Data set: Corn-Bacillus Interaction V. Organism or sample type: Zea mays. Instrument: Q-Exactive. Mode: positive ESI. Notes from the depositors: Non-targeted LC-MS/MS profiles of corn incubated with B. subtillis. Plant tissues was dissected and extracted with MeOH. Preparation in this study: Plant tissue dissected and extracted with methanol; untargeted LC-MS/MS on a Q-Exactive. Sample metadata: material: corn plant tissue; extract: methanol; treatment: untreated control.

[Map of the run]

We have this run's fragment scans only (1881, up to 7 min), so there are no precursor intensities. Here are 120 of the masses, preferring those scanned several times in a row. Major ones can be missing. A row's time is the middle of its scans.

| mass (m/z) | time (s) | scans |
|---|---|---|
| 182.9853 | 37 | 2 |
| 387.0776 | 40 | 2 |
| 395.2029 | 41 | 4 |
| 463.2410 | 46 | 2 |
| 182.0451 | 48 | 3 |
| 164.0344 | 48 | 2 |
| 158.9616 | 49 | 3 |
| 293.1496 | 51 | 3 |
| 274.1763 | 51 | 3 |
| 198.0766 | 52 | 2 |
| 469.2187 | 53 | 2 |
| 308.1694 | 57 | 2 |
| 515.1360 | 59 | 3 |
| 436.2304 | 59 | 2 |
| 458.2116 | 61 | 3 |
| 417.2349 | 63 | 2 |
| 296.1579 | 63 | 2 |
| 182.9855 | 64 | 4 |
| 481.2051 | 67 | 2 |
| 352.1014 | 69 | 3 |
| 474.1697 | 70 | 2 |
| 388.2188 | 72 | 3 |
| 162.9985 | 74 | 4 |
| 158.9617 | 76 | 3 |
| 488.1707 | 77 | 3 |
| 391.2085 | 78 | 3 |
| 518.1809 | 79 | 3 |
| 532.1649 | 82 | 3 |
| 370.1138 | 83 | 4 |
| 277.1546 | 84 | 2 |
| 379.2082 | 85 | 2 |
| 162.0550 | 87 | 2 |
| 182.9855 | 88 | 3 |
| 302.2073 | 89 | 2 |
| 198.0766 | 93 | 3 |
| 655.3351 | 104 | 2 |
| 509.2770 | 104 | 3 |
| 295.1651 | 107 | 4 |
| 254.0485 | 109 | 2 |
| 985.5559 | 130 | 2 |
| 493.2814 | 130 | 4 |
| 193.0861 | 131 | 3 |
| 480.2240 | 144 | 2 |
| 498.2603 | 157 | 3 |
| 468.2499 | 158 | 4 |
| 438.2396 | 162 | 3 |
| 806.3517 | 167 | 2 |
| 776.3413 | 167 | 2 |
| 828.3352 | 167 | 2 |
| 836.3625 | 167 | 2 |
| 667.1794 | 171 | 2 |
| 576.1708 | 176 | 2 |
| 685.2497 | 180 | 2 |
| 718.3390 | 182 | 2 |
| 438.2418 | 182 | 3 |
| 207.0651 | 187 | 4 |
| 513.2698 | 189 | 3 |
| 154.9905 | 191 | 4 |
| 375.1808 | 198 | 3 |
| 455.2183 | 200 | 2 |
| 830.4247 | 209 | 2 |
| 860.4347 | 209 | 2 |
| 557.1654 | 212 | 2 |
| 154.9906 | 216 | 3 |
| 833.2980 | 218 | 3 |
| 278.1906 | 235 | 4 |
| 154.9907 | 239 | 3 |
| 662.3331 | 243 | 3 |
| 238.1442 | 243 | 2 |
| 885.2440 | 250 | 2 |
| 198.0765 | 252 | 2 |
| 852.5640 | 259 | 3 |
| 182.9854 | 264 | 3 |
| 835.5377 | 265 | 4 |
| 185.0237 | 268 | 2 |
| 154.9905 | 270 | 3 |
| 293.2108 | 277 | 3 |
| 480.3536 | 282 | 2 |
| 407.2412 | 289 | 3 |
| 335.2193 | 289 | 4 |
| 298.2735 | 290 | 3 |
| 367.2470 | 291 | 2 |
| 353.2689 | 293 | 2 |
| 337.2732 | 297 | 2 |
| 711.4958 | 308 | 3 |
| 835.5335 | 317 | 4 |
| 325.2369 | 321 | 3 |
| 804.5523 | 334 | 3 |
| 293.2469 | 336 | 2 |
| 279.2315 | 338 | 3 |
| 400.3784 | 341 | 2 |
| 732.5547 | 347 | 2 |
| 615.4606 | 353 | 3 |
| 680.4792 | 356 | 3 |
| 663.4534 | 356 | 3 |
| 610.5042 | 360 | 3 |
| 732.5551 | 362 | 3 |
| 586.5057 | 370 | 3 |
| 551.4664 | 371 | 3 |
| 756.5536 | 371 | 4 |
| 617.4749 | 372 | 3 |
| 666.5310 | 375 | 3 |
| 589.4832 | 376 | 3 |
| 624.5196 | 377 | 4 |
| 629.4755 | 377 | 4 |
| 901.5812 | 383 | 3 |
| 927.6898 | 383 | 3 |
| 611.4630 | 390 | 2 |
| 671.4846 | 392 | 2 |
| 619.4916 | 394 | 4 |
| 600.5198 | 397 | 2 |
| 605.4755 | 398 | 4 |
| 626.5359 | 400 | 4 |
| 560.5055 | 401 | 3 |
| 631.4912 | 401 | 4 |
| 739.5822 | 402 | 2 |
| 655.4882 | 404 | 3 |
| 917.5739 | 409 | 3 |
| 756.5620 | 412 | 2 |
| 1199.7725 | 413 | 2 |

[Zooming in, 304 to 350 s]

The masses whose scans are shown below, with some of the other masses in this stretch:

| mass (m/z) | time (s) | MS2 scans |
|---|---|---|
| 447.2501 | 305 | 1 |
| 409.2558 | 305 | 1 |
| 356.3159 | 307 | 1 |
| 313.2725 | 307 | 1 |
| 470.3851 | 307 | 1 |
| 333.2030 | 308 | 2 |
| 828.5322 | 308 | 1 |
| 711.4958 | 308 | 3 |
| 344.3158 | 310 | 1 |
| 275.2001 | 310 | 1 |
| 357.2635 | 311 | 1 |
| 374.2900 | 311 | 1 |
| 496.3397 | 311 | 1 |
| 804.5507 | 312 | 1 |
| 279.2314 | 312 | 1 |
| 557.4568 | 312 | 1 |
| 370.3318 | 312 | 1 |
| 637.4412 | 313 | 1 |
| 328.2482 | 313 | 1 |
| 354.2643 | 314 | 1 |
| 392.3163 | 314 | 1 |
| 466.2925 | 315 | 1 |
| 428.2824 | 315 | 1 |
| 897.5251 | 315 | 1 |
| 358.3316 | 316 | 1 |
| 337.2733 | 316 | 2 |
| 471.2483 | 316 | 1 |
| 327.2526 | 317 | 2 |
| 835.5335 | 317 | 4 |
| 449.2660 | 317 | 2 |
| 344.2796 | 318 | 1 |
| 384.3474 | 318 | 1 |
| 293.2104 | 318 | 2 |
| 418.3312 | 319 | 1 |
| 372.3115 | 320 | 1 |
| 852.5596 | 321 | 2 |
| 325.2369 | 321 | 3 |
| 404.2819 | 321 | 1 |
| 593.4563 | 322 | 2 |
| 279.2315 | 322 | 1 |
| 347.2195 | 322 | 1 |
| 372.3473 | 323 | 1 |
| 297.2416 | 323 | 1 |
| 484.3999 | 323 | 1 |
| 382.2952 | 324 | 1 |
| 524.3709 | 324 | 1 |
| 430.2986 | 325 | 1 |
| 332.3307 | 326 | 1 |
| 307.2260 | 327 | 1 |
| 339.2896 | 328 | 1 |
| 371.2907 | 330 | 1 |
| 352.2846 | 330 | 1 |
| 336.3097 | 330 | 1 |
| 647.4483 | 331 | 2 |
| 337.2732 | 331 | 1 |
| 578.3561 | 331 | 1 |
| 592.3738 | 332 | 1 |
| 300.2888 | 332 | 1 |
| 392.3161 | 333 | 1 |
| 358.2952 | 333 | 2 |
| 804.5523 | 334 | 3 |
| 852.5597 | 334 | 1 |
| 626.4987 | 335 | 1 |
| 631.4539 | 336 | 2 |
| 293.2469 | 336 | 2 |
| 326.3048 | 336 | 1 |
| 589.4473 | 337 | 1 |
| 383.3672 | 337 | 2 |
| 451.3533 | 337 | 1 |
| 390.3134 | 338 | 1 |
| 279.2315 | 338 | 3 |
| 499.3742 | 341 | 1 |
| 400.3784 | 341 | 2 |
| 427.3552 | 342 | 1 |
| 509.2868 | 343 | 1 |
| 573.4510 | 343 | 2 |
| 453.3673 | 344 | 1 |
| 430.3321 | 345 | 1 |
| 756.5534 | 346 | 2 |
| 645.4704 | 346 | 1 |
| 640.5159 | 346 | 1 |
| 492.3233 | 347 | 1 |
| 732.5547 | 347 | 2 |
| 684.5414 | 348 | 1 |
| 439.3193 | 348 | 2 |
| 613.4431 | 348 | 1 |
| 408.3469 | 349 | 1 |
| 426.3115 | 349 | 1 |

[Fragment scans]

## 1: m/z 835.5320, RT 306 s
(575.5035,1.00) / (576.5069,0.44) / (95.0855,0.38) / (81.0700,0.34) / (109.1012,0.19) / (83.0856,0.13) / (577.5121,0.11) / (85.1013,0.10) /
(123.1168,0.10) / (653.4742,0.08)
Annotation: C43H80O13P+; most likely C43H79O13P as [M+H]+. No structure assigned. (p = 0.97). Class: Glycerophospholipids.
Peaks:
- 81.0700 C6H9+
- 83.0856 C6H11+
- 85.1013 C6H13+
- 95.0855 C7H11+
- 109.1012 C8H13+
- 123.1168 C9H15+
- 575.5035 C37H67O4+

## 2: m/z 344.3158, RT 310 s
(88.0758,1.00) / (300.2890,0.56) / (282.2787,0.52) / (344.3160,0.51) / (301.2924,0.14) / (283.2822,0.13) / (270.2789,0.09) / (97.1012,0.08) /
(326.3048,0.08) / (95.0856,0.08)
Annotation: The ion is C20H42NO3+. (p = 0.99).
Peaks:
- 88.0758 C4H10NO+
- 95.0856 C7H11+
- 97.1012 C7H13+
- 270.2789 C17H36NO+ (C3H6O2 lost)
- 282.2787 C18H36NO+ (C2H6O2 lost)
- 300.2890 C18H38NO2+ (C2H4O lost)
- 326.3048 C20H40NO2+ (H2O lost)
- 344.3160 C20H42NO3+ precursor

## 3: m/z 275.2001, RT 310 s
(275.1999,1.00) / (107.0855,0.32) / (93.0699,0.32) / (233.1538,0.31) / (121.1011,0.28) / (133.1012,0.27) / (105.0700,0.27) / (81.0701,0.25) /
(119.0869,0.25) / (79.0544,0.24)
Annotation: The ion is C18H27O2+. May be an in-source fragment. (p = 1.00).
Peaks:
- 79.0544 C6H7+ (C12H20O2 lost)
- 81.0701 C6H9+ (C12H18O2 lost)
- 93.0699 C7H9+ (C11H18O2 lost)
- 105.0700 C8H9+ (C10H18O2 lost)
- 107.0855 C8H11+ (C10H16O2 lost)
- 121.1011 C9H13+ (C9H14O2 lost)
- 133.1012 C10H13+ (C8H14O2 lost)
- 233.1538 C15H21O2+ (C3H6 lost)
- 275.1999 C18H27O2+ precursor

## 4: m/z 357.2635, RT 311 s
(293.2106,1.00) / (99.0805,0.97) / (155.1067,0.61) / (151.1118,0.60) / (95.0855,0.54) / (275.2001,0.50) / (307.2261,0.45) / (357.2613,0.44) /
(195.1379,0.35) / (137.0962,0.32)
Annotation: C20H37O5+; most likely C20H36O5 as [M+H]+. No structure assigned. (p = 0.95).
Peaks:
- 95.0855 C7H11+
- 99.0805 C6H11O+
- 137.0962 C9H13O+
- 151.1118 C10H15O+
- 155.1067 C9H15O2+
- 195.1379 C12H19O2+ (C8H18O3 lost)
- 275.2001 C18H27O2+
- 293.2106 C18H29O3+
- 307.2261 C19H31O3+
- 357.2613 C20H37O5+ precursor

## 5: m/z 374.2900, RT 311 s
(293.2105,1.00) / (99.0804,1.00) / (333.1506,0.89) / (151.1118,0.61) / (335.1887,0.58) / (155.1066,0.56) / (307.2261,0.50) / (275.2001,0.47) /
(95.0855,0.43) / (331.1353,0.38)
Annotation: Comes out with scan 4, and together they fit one molecule, C20H36O5, as [M+H]+ there and [M+NH4]+ here. The ion is then C20H40NO5+.
Peaks:
- 95.0855 C7H11+
- 99.0804 C6H11O+
- 151.1118 C10H15O+
- 155.1066 C9H15O2+
- 275.2001 C18H27O2+
- 293.2105 C18H29O3+
- 307.2261 C19H31O3+

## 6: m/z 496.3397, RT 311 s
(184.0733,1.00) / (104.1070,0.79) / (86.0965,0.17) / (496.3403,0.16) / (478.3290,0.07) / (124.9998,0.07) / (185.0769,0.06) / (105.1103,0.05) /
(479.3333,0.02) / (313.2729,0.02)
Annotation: [M+H]+ of LPC 16:0, C24H50NO7P (rule-based lipid annotation). Branching and the place of the chain on the backbone are not determined.
Peaks:
- 86.0965 C5H12N+
- 104.1070 C5H14NO+
- 124.9998 C2H6O4P+
- 184.0733 C5H15NO4P+
- 478.3290 C24H49NO6P+ (H2O lost)
- 496.3403 C24H51NO7P+ precursor

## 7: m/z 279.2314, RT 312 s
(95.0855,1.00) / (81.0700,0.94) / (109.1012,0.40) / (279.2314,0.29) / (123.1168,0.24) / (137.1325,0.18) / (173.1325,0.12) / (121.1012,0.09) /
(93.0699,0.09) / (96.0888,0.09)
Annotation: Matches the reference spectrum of FA 18:3: C18H30O2, ion [M+H]+. The chain is known only by its carbons and double bonds. (fatty acid).
Peaks:
- 81.0700 C6H9+ (C12H22O2 lost)
- 93.0699 C7H9+ (C11H22O2 lost)
- 95.0855 C7H11+ (C11H20O2 lost)
- 109.1012 C8H13+ (C10H18O2 lost)
- 121.1012 C9H13+ (C9H18O2 lost)
- 123.1168 C9H15+ (C9H16O2 lost)
- 137.1325 C10H17+ (C8H14O2 lost)
- 279.2314 C18H31O2+ precursor

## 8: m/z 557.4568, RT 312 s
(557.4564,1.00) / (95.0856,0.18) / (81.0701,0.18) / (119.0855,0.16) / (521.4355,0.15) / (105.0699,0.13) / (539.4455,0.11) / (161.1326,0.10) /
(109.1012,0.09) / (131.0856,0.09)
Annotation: Elutes with scan 7, and the two masses fit one molecule, C18H30O2, as [M+H]+ there and [2M+H]+ here. So this ion is probably C36H61O4+.
Peaks:
- 81.0701 C6H9+
- 95.0856 C7H11+
- 105.0699 C8H9+
- 109.1012 C8H13+
- 119.0855 C9H11+
- 131.0856 C10H11+
- 161.1326 C12H17+
- 521.4355 C36H57O2+ (2 H2O lost)
- 539.4455 C36H59O3+ (H2O lost)
- 557.4564 C36H61O4+ precursor

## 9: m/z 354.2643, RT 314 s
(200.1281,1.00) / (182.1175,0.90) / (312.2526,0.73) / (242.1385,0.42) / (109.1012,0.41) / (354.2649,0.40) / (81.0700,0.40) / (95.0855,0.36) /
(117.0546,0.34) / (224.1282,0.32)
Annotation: The ion is C20H36NO4+. (p = 1.00).
Peaks:
- 81.0700 C6H9+
- 95.0855 C7H11+
- 109.1012 C8H13+
- 117.0546 C5H9O3+
- 182.1175 C10H16NO2+ (C10H20O2 lost)
- 200.1281 C10H18NO3+ (C10H18O lost)
- 224.1282 C12H18NO3+ (C8H18O lost)
- 242.1385 C12H20NO4+ (C8H16 lost)
- 312.2526 C18H34NO3+ (C2H2O lost)
- 354.2649 C20H36NO4+ precursor

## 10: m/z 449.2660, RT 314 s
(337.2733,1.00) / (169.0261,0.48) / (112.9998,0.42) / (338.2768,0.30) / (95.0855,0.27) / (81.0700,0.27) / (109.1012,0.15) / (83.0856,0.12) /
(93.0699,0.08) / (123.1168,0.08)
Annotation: C22H42O7P+; most likely C22H41O7P as [M+H]+. No structure assigned. (p = 0.98). Class: Glycerophospholipids.
Chance of each structure for C22H41O7P [M+H]+:
- CCCCCC=CCC=CCCCCCCCC(=O)OCC(O)COP(=O)(O)OC: 44%
- CCCCCC=CCC=CCCCCCCCC(=O)OC(CO)COP(=O)(O)OC (in silico): 5%
- something else: 51%
Peaks:
- 81.0700 C6H9+
- 83.0856 C6H11+
- 93.0699 C7H9+
- 95.0855 C7H11+
- 109.1012 C8H13+
- 112.9998 CH6O4P+
- 123.1168 C9H15+
- 169.0261 C4H10O5P+
- 337.2733 C21H37O3+ (CH5O4P lost)

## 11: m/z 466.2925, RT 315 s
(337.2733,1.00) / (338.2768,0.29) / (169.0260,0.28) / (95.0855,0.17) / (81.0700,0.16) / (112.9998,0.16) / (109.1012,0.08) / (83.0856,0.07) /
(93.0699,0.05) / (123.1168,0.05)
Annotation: Appears at about the same time as scan 10, and the two masses fit one molecule, C22H41O7P, as [M+H]+ there and [M+NH4]+ here. Tentatively CCCCCC=CCC=CCCCCCCCC(=O)OCC(O)COP(=O)(O)OC or a related isomer (C22H41O7P, [M+NH4]+). (p = 0.52). Class: Glycerophospholipids.
Peaks:
- 81.0700 C6H9+
- 83.0856 C6H11+
- 93.0699 C7H9+
- 95.0855 C7H11+
- 109.1012 C8H13+
- 112.9998 CH6O4P+
- 123.1168 C9H15+
- 169.0260 C4H10O5P+
- 337.2733 C21H37O3+

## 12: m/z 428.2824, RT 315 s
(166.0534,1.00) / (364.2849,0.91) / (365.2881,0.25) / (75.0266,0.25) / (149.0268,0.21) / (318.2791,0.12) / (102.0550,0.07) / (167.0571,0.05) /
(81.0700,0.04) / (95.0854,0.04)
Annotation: Level 3: related to FA 18:2 amide of methionine, with +O (+15.9949 Da). 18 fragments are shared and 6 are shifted. Formula C23H41NO4S, [M+H]+. The scaffold is a hypothesis.
Peaks:
- 81.0700 C6H9+
- 95.0854 C7H11+
- 102.0550 C4H8NO2+
- 149.0268 C5H9O3S+
- 166.0534 C5H12NO3S+
- 318.2791 C21H36NO+ (C2H6O3S lost)
- 364.2849 C22H38NO3+ (CH4OS lost)

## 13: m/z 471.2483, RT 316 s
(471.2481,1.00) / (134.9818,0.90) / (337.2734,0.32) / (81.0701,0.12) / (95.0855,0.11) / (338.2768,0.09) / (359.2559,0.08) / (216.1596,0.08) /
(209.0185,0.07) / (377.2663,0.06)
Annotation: Comes out with scan 11, and the two masses fit one molecule, C22H41O7P, as [M+NH4]+ there and [M+Na]+ here. So this ion is probably C22H41NaO7P+.
Chance of each structure for C22H41O7P [M+Na]+:
- CCCCCC=CCC=CCCCCCCCC(=O)OCC(O)COP(=O)(O)OC: 43%
- CCCCCC=CCC=CCCCCCCCC(=O)OC(CO)COP(=O)(O)OC (in silico): 6%
- something else: 51%
Peaks:
- 81.0701 C6H9+
- 95.0855 C7H11+
- 134.9818 CH5NaO4P+
- 209.0185 C4H11NaO6P+
- 359.2559 C21H36NaO3+ (CH5O4P lost)
- 377.2663 C21H38NaO4+ (CH3O3P lost)
- 471.2481 C22H41NaO7P+ precursor

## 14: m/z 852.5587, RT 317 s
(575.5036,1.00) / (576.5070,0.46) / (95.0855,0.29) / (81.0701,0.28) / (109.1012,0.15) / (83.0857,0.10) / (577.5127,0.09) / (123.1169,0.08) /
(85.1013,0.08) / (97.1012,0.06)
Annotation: Elutes with scan 1, and the two masses fit one molecule, C43H79O13P, as [M+H]+ there and [M+NH4]+ here. phosphatidylinositol; PI 34:2; C43H79O13P; [M+NH4]+.
Peaks:
- 81.0701 C6H9+
- 83.0857 C6H11+
- 85.1013 C6H13+
- 95.0855 C7H11+
- 97.1012 C7H13+
- 109.1012 C8H13+
- 123.1169 C9H15+
- 575.5036 C37H67O4+

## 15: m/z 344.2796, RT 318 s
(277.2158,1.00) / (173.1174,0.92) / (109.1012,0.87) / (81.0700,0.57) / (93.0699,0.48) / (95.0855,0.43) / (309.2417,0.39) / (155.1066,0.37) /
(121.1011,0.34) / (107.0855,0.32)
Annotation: C19H38NO4+; most likely C19H34O4 as [M+NH4]+. No structure assigned. (p = 0.97). Class: Fatty Acyls.
Peaks:
- 81.0700 C6H9+
- 93.0699 C7H9+
- 95.0855 C7H11+
- 107.0855 C8H11+
- 109.1012 C8H13+
- 121.1011 C9H13+
- 155.1066 C9H15O2+ (C10H23NO2 lost)
- 173.1174 C9H17O3+ (C10H21NO lost)
- 277.2158 C18H29O2+
- 309.2417 C19H33O3+ (H2O + NH3 lost)

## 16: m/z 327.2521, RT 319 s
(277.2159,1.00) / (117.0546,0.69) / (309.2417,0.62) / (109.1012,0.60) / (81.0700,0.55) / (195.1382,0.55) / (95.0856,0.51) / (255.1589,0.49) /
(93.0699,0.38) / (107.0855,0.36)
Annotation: Comes out with scan 15, and together they fit one molecule, C19H34O4, as [M+NH4]+ there and [M+H]+ here. The ion is then C19H35O4+.
Peaks:
- 81.0700 C6H9+
- 93.0699 C7H9+
- 95.0856 C7H11+
- 107.0855 C8H11+
- 109.1012 C8H13+
- 117.0546 C5H9O3+
- 195.1382 C12H19O2+ (C7H16O2 lost)
- 255.1589 C14H23O4+ (C5H12 lost)
- 277.2159 C18H29O2+
- 309.2417 C19H33O3+ (H2O lost)

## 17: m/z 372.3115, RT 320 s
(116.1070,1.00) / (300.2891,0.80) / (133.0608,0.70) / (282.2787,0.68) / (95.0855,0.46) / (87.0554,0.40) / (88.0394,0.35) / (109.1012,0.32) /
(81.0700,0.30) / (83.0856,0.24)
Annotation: The ion is C21H42NO4+. (p = 0.97).
Peaks:
- 81.0700 C6H9+
- 83.0856 C6H11+
- 88.0394 C3H6NO2+
- 95.0855 C7H11+
- 109.1012 C8H13+
- 116.1070 C6H14NO+
- 282.2787 C18H36NO+ (C3H6O3 lost)
- 300.2891 C18H38NO2+ (C3H4O2 lost)

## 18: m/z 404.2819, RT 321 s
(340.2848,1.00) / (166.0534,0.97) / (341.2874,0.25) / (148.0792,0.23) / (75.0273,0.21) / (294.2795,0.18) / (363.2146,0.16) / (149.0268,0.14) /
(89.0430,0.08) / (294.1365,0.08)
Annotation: C21H42NO4S+; most likely C21H41NO4S as [M+H]+. No structure assigned. (p = 0.95). Class: Carboxylic acids and derivatives.
Chance of each structure for C21H41NO4S [M+H]+:
- 2-(hexadecanoylamino)-4-methylsulfinylbutanoic acid, CCCCCCCCCCCCCCCC(=O)NC(CCS(C)=O)C(=O)O (in silico): 14%
- something else: 86%
Peaks:
- 75.0273 C3H7S+
- 89.0430 C4H9S+
- 148.0792 C6H14NOS+
- 149.0268 C5H9O3S+
- 166.0534 C5H12NO3S+
- 294.2795 C19H36NO+ (C2H6O3S lost)
- 340.2848 C20H38NO3+ (CH4OS lost)

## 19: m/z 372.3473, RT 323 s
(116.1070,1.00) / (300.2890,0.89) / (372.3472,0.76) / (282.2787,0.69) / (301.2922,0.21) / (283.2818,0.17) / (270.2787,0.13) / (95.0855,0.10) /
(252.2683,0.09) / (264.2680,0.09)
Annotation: C22H46NO3+; most likely C22H45NO3 as [M+H]+. No structure assigned. (p = 0.96).
Peaks:
- 95.0855 C7H11+
- 116.1070 C6H14NO+
- 252.2683 C17H34N+ (C5H12O3 lost)
- 270.2787 C17H36NO+ (C5H10O2 lost)
- 282.2787 C18H36NO+ (C4H10O2 lost)
- 300.2890 C18H38NO2+ (C4H8O lost)
- 372.3472 C22H46NO3+ precursor

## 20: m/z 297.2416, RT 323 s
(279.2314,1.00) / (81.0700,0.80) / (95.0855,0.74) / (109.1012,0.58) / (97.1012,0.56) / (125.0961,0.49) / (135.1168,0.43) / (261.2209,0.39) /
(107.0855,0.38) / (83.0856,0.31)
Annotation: The ion is C18H33O3+. (p = 1.00).
Peaks:
- 81.0700 C6H9+
- 83.0856 C6H11+
- 95.0855 C7H11+
- 97.1012 C7H13+
- 107.0855 C8H11+ (C10H22O3 lost)
- 109.1012 C8H13+ (C10H20O3 lost)
- 125.0961 C8H13O+ (C10H20O2 lost)
- 135.1168 C10H15+ (C8H18O3 lost)
- 261.2209 C18H29O+ (2 H2O lost)
- 279.2314 C18H31O2+ (H2O lost)

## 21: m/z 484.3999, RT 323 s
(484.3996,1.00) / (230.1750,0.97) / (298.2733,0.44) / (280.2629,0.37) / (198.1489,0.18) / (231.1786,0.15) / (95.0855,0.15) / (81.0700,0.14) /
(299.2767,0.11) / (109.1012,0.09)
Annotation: Ion formula probably C28H54NO5+. (p = 0.78).
Peaks:
- 81.0700 C6H9+
- 95.0855 C7H11+
- 109.1012 C8H13+
- 198.1489 C11H20NO2+
- 230.1750 C12H24NO3+
- 280.2629 C18H34NO+
- 298.2733 C18H36NO2+ (C10H18O3 lost)
- 484.3996 C28H54NO5+ precursor

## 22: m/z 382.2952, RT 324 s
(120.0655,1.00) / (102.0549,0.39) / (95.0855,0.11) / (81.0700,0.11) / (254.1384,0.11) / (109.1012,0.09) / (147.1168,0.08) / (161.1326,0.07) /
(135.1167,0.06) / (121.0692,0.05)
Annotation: The ion is C22H40NO4+. (p = 1.00).
Peaks:
- 81.0700 C6H9+
- 95.0855 C7H11+
- 102.0549 C4H8NO2+
- 109.1012 C8H13+
- 120.0655 C4H10NO3+
- 135.1167 C10H15+
- 147.1168 C11H15+
- 161.1326 C12H17+
- 254.1384 C13H20NO4+ (C9H20 lost)

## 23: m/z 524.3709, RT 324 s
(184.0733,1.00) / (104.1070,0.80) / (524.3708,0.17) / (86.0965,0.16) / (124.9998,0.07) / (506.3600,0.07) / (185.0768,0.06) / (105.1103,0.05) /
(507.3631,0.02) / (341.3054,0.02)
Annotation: Fragments are those of a lysophosphatidylcholine. Mass fits LPC 18:0, C26H54NO7P, as [M+H]+. The spectrum gives chain length, not branching or attachment site.
Peaks:
- 86.0965 C5H12N+
- 104.1070 C5H14NO+
- 124.9998 C2H6O4P+
- 184.0733 C5H15NO4P+
- 506.3600 C26H53NO6P+ (H2O lost)
- 524.3708 C26H55NO7P+ precursor

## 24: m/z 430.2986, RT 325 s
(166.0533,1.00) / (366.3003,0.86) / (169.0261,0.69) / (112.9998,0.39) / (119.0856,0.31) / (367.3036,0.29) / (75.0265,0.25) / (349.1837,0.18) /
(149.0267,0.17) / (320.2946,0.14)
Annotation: Fragments with one fitting formula: 119.0856 C9H11+. Formula: undetermined. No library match.

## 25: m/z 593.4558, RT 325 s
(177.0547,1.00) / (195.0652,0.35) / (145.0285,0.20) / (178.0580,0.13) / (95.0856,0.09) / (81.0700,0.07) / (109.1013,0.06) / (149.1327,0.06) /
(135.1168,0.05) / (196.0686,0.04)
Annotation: The ion is C39H61O4+. (p = 0.99). Class: Steroids and steroid derivatives.
Peaks:
- 81.0700 C6H9+
- 95.0856 C7H11+
- 109.1013 C8H13+
- 135.1168 C10H15+
- 145.0285 C9H5O2+
- 149.1327 C11H17+
- 177.0547 C10H9O3+
- 195.0652 C10H11O4+

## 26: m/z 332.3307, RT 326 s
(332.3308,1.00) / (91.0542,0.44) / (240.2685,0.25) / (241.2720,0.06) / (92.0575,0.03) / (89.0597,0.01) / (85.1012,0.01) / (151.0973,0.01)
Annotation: [M]+ of C23H42N: Benzyl-dimethyl-tetradecylammonium, CCCCCCCCCCCCCC[N+](C)(C)Cc1ccccc1, or an isomer much like it. (p = 0.94). Class: Benzene and substituted derivatives.
Peaks:
- 91.0542 C7H7+
- 240.2685 C16H34N+ (C7H8 lost)
- 332.3308 C23H42N+ precursor

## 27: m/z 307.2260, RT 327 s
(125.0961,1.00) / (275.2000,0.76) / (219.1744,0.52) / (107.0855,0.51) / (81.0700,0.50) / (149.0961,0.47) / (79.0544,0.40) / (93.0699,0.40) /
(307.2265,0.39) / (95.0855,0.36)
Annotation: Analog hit: FA 18:2;O3 | [M+H-2H2O]+ | delta +14.0157 | +CH2. (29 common, 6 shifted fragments) That gives C19H31O3+. Most simply one more CH2 (methylated form or homolog), position undetermined. Treat the relationship as a lead only.
Peaks:
- 79.0544 C6H7+
- 81.0700 C6H9+
- 93.0699 C7H9+
- 95.0855 C7H11+
- 107.0855 C8H11+
- 125.0961 C8H13O+ (C11H18O2 lost)
- 149.0961 C10H13O+ (C9H18O2 lost)
- 275.2000 C18H27O2+ (CH4O lost)
- 307.2265 C19H31O3+ precursor

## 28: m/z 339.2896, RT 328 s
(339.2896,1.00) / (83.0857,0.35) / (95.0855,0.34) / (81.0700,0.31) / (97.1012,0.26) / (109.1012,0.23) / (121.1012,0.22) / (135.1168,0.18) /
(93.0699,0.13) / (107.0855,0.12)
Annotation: The ion is C21H39O3+. (p = 1.00). Class: Glycerolipids.
Peaks:
- 81.0700 C6H9+
- 83.0857 C6H11+
- 93.0699 C7H9+
- 95.0855 C7H11+
- 97.1012 C7H13+
- 107.0855 C8H11+
- 109.1012 C8H13+
- 121.1012 C9H13+
- 135.1168 C10H15+
- 339.2896 C21H39O3+ precursor

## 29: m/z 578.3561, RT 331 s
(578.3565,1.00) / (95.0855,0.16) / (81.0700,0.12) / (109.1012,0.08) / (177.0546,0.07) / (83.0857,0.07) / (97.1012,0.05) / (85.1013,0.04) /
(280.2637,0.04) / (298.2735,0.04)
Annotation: Fragments with one fitting formula: 109.1012 C8H13+, 97.1012 C7H13+, 95.0855 C7H11+, 85.1013 C6H13+, 83.0857 C6H11+, 81.0700 C6H9+. Formula: undetermined. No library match.

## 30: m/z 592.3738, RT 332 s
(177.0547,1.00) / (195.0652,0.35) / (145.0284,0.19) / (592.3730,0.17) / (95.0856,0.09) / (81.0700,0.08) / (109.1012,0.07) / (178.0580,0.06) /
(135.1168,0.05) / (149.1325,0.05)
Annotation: Fragments with one fitting formula: 135.1168 C10H15+, 109.1012 C8H13+, 95.0856 C7H11+, 81.0700 C6H9+. Formula: undetermined. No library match.

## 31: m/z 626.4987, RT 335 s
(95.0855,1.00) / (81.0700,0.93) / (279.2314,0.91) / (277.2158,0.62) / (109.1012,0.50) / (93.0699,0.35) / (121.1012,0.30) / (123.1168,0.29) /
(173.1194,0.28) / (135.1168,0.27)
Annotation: The ion is C36H68NO7+. (p = 0.95). Class: Fatty Acyls.
Peaks:
- 81.0700 C6H9+
- 93.0699 C7H9+
- 95.0855 C7H11+
- 109.1012 C8H13+
- 121.1012 C9H13+
- 123.1168 C9H15+
- 135.1168 C10H15+
- 173.1194 C12H15N+•
- 277.2158 C18H29O2+
- 279.2314 C18H31O2+

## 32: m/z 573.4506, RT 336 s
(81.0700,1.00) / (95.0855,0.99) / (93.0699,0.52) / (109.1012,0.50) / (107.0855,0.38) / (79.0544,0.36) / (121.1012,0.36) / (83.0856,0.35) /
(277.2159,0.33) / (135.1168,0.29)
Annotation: The ion is C36H61O5+. (p = 0.96).
Peaks:
- 79.0544 C6H7+
- 81.0700 C6H9+
- 83.0856 C6H11+
- 93.0699 C7H9+
- 95.0855 C7H11+
- 107.0855 C8H11+
- 109.1012 C8H13+
- 121.1012 C9H13+
- 135.1168 C10H15+
- 277.2159 C18H29O2+

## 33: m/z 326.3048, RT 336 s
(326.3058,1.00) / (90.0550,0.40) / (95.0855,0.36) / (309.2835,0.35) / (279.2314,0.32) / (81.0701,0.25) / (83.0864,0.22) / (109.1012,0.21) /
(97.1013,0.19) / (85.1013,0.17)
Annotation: The ion is C20H40NO2+. (p = 1.00).
Peaks:
- 81.0701 C6H9+
- 83.0864 C6H11+
- 85.1013 C6H13+
- 90.0550 C3H8NO2+
- 95.0855 C7H11+
- 97.1013 C7H13+
- 109.1012 C8H13+
- 326.3058 C20H40NO2+ precursor

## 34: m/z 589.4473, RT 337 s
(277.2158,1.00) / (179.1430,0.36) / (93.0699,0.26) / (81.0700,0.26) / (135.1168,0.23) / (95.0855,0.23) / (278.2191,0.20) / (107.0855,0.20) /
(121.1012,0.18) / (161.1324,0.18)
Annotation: The ion is C36H61O6+. (p = 0.99).
Peaks:
- 81.0700 C6H9+
- 93.0699 C7H9+
- 95.0855 C7H11+
- 107.0855 C8H11+
- 121.1012 C9H13+
- 135.1168 C10H15+
- 161.1324 C12H17+
- 179.1430 C12H19O+
- 277.2158 C18H29O2+

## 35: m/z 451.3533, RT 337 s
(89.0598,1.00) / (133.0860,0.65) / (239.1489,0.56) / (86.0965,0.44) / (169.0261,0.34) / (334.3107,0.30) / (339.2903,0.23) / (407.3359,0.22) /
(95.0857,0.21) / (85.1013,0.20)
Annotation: C26H47N2O4+; most likely C26H46N2O4 as [M+H]+. No structure assigned. (p = 0.88). Class: Carboxylic acids and derivatives. A better scan would help confirm this.
Peaks:
- 85.1013 C6H13+
- 86.0965 C5H12N+
- 95.0857 C7H11+
- 334.3107 C22H40NO+ (C4H7NO3 lost)
- 339.2903 C21H39O3+ (C5H8N2O lost)

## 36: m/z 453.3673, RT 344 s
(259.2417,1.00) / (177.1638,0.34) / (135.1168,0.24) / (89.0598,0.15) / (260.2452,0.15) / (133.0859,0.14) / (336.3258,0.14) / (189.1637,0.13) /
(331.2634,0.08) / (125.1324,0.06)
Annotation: Fragments with one fitting formula: 135.1168 C10H15+, 125.1324 C9H17+, 89.0598 C4H9O2+. Often a marker: 89.0598 (polyethylene glycol unit); isomers are possible. Formula: undetermined. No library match.

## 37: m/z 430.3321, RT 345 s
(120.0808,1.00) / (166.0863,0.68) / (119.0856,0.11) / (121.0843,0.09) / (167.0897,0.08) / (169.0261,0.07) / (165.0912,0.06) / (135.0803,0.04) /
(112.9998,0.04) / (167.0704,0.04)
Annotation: C27H44NO3+; most likely C27H43NO3 as [M+H]+. No structure assigned. (p = 0.97). Class: Carboxylic acids and derivatives.
Peaks:
- 119.0856 C9H11+
- 120.0808 C8H10N+
- 135.0803 C9H11O+
- 165.0912 C10H13O2+
- 166.0863 C9H12NO2+

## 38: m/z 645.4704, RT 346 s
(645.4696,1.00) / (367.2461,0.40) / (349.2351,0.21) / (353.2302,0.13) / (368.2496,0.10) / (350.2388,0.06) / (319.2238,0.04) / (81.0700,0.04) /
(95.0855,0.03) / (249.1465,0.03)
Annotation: C37H66NaO7+; most likely C37H66O7 as [M+Na]+. No structure assigned. (p = 0.93). Class: Fatty Acyls.
Peaks:
- 81.0700 C6H9+
- 95.0855 C7H11+
- 249.1465 C13H22NaO3+
- 319.2238 C18H32NaO3+
- 349.2351 C19H34NaO4+
- 645.4696 C37H66NaO7+ precursor

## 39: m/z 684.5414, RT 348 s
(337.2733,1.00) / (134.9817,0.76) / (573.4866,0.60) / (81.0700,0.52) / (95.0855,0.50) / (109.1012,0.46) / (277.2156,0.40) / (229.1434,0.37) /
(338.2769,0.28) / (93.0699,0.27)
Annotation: Fragments with one fitting formula: 109.1012 C8H13+, 95.0855 C7H11+, 93.0699 C7H9+, 81.0700 C6H9+. Formula: undetermined. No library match.

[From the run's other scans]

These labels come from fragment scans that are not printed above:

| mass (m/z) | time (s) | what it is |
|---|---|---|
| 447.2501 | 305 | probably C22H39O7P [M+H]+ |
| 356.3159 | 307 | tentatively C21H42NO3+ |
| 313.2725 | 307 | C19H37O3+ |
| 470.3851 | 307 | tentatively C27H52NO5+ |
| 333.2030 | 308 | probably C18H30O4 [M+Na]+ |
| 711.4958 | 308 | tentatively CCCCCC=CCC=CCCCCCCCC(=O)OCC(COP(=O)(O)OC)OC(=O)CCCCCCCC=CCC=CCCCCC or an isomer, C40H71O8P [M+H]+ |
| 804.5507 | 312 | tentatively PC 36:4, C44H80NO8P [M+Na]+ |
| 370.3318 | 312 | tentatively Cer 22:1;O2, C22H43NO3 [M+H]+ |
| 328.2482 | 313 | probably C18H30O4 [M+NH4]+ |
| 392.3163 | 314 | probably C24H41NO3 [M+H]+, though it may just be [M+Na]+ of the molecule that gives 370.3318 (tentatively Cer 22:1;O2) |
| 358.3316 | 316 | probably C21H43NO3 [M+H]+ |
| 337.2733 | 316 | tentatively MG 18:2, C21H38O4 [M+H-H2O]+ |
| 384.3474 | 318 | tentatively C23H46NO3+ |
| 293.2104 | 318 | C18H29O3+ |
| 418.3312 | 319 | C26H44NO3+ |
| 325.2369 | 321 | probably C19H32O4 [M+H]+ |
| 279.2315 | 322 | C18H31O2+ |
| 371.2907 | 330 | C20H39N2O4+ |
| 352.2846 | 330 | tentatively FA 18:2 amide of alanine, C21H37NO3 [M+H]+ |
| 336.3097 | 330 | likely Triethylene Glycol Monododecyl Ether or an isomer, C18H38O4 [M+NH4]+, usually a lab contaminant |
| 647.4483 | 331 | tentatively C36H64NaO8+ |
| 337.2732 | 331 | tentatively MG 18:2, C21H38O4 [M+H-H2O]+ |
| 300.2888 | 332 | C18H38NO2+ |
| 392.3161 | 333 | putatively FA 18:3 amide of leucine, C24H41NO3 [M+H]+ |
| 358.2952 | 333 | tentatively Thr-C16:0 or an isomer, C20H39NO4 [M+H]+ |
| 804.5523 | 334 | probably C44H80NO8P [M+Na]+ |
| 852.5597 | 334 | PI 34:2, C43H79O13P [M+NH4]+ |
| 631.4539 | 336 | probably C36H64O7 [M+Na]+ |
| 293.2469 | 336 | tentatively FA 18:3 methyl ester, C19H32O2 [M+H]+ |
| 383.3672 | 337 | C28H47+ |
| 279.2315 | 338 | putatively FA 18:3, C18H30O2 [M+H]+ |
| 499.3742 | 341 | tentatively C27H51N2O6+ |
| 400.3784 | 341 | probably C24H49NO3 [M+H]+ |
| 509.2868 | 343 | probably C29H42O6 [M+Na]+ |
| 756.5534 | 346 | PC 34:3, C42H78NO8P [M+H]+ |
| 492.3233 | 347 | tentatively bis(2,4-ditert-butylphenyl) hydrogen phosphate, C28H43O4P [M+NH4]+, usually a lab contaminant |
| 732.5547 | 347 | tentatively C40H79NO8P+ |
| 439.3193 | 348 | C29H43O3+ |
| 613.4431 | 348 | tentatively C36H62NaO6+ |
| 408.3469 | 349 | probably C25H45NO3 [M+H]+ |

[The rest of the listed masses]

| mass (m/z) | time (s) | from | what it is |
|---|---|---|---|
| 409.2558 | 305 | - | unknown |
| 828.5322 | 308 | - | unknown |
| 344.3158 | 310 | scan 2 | C20H42NO3+ |
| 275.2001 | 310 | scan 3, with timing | probably [M+H-2H2O]+ of the molecule that gives 328.2482 (C18H30O4) |
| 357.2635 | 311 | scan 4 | probably C20H36O5 [M+H]+ |
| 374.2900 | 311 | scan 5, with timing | probably [M+NH4]+ of the molecule that gives 357.2635 (C20H36O5) |
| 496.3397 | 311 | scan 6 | LPC 16:0, C24H50NO7P [M+H]+ |
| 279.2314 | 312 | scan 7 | putatively FA 18:3, C18H30O2 [M+H]+ |
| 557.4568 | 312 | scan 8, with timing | probably [2M+H]+ of the molecule that gives 279.2314 (putatively FA 18:3) |
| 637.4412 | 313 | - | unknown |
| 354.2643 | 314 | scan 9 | C20H36NO4+ |
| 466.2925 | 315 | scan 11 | tentatively CCCCCC=CCC=CCCCCCCCC(=O)OCC(O)COP(=O)(O)OC or an isomer, C22H41O7P [M+NH4]+ |
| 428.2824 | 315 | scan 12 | probably C23H41NO4S [M+H]+ |
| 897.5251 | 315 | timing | probably [2M+H]+ of the molecule that gives 466.2925 (tentatively CCCCCC=CCC=CCCCCCCCC(=O)OCC(O)COP(=O)(O)OC or an isomer) |
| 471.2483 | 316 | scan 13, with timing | probably [M+Na]+ of the molecule that gives 466.2925 (tentatively CCCCCC=CCC=CCCCCCCCC(=O)OCC(O)COP(=O)(O)OC or an isomer) |
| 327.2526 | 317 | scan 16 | probably C19H34O4 [M+H]+ |
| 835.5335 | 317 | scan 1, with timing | probably [M+H]+ of the molecule that gives 852.5596 (PI 34:2) |
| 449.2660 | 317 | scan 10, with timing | probably [M+H]+ of the molecule that gives 466.2925 (tentatively CCCCCC=CCC=CCCCCCCCC(=O)OCC(O)COP(=O)(O)OC or an isomer) |
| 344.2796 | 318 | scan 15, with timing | probably [M+NH4]+ of the molecule that gives 327.2526 (C19H34O4) |
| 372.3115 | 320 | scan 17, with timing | probably [M+NH4]+ of the molecule that gives 337.2733 (tentatively MG 18:2) |
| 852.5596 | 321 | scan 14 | PI 34:2, C43H79O13P [M+NH4]+ |
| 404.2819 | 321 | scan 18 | probably C21H41NO4S [M+H]+ |
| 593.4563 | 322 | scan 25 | C39H61O4+ |
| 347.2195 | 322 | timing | probably [M+Na]+ of the molecule that gives 325.2369 (C19H32O4) |
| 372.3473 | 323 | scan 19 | probably C22H45NO3 [M+H]+ |
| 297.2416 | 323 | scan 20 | C18H33O3+ |
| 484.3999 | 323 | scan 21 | tentatively C28H54NO5+ |
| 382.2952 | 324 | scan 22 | C22H40NO4+ |
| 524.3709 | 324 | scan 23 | LPC 18:0, C26H54NO7P [M+H]+ |
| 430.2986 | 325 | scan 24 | unknown |
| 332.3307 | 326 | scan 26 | Benzyl-dimethyl-tetradecylammonium or an isomer, C23H42N [M]+, usually a lab contaminant |
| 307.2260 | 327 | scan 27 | C19H31O3+ |
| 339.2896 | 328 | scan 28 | C21H39O3+ |
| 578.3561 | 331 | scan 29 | unknown |
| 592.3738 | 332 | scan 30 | unknown |
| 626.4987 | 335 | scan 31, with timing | probably [M+NH4]+ of the molecule that gives 631.4539 (C36H64O7) |
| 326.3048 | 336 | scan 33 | C20H40NO2+ |
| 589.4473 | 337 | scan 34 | C36H61O6+ |
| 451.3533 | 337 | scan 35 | probably C26H46N2O4 [M+H]+ |
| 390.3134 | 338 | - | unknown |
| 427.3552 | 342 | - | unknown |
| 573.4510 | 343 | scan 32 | C36H61O5+ |
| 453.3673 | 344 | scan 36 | unknown |
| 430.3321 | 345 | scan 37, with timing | probably C27H43NO3 [M+H]+, though it may just be [M+Na]+ of the molecule that gives 408.3469 (C25H45NO3) |
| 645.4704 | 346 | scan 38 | probably C37H66O7 [M+Na]+ |
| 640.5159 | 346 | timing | probably [M+NH4]+ of the molecule that gives 645.4704 (C37H66O7) |
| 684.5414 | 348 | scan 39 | unknown |
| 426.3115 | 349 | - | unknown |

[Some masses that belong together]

- At 311 s, 2 masses probably come from one molecule, C20H36O5: 357.2635 [M+H]+ and 374.2900 [M+NH4]+.
- At 312 s, 2 masses probably come from one molecule, putatively FA 18:3 (C18H30O2): 279.2314 [M+H]+ and 557.4568 [2M+H]+.
- At 313 s, 2 masses probably come from one molecule, C18H30O4: 328.2482 [M+NH4]+ and 275.2001 [M+H-2H2O]+.
- At 315 s, 4 masses probably come from one molecule, tentatively CCCCCC=CCC=CCCCCCCCC(=O)OCC(O)COP(=O)(O)OC or an isomer (C22H41O7P): 466.2925 [M+NH4]+, 449.2660 [M+H]+, 471.2483 [M+Na]+ and 897.5251 [2M+H]+.
- At 316 s, 2 masses probably come from one molecule, tentatively MG 18:2 (C21H38O4): 337.2733 [M+H-H2O]+ and 372.3115 [M+NH4]+.
- At 317 s, 2 masses probably come from one molecule, C19H34O4: 327.2526 [M+H]+ and 344.2796 [M+NH4]+.
- At 321 s, 2 masses probably come from one molecule, PI 34:2 (C43H79O13P): 852.5596 [M+NH4]+ and 835.5335 [M+H]+.
- At 321 s, 2 masses probably come from one molecule, C19H32O4: 325.2369 [M+H]+ and 347.2195 [M+Na]+.
- At 336 s, 2 masses probably come from one molecule, C36H64O7: 631.4539 [M+Na]+ and 626.4987 [M+NH4]+.
- At 346 s, 2 masses probably come from one molecule, C37H66O7: 645.4704 [M+Na]+ and 640.5159 [M+NH4]+.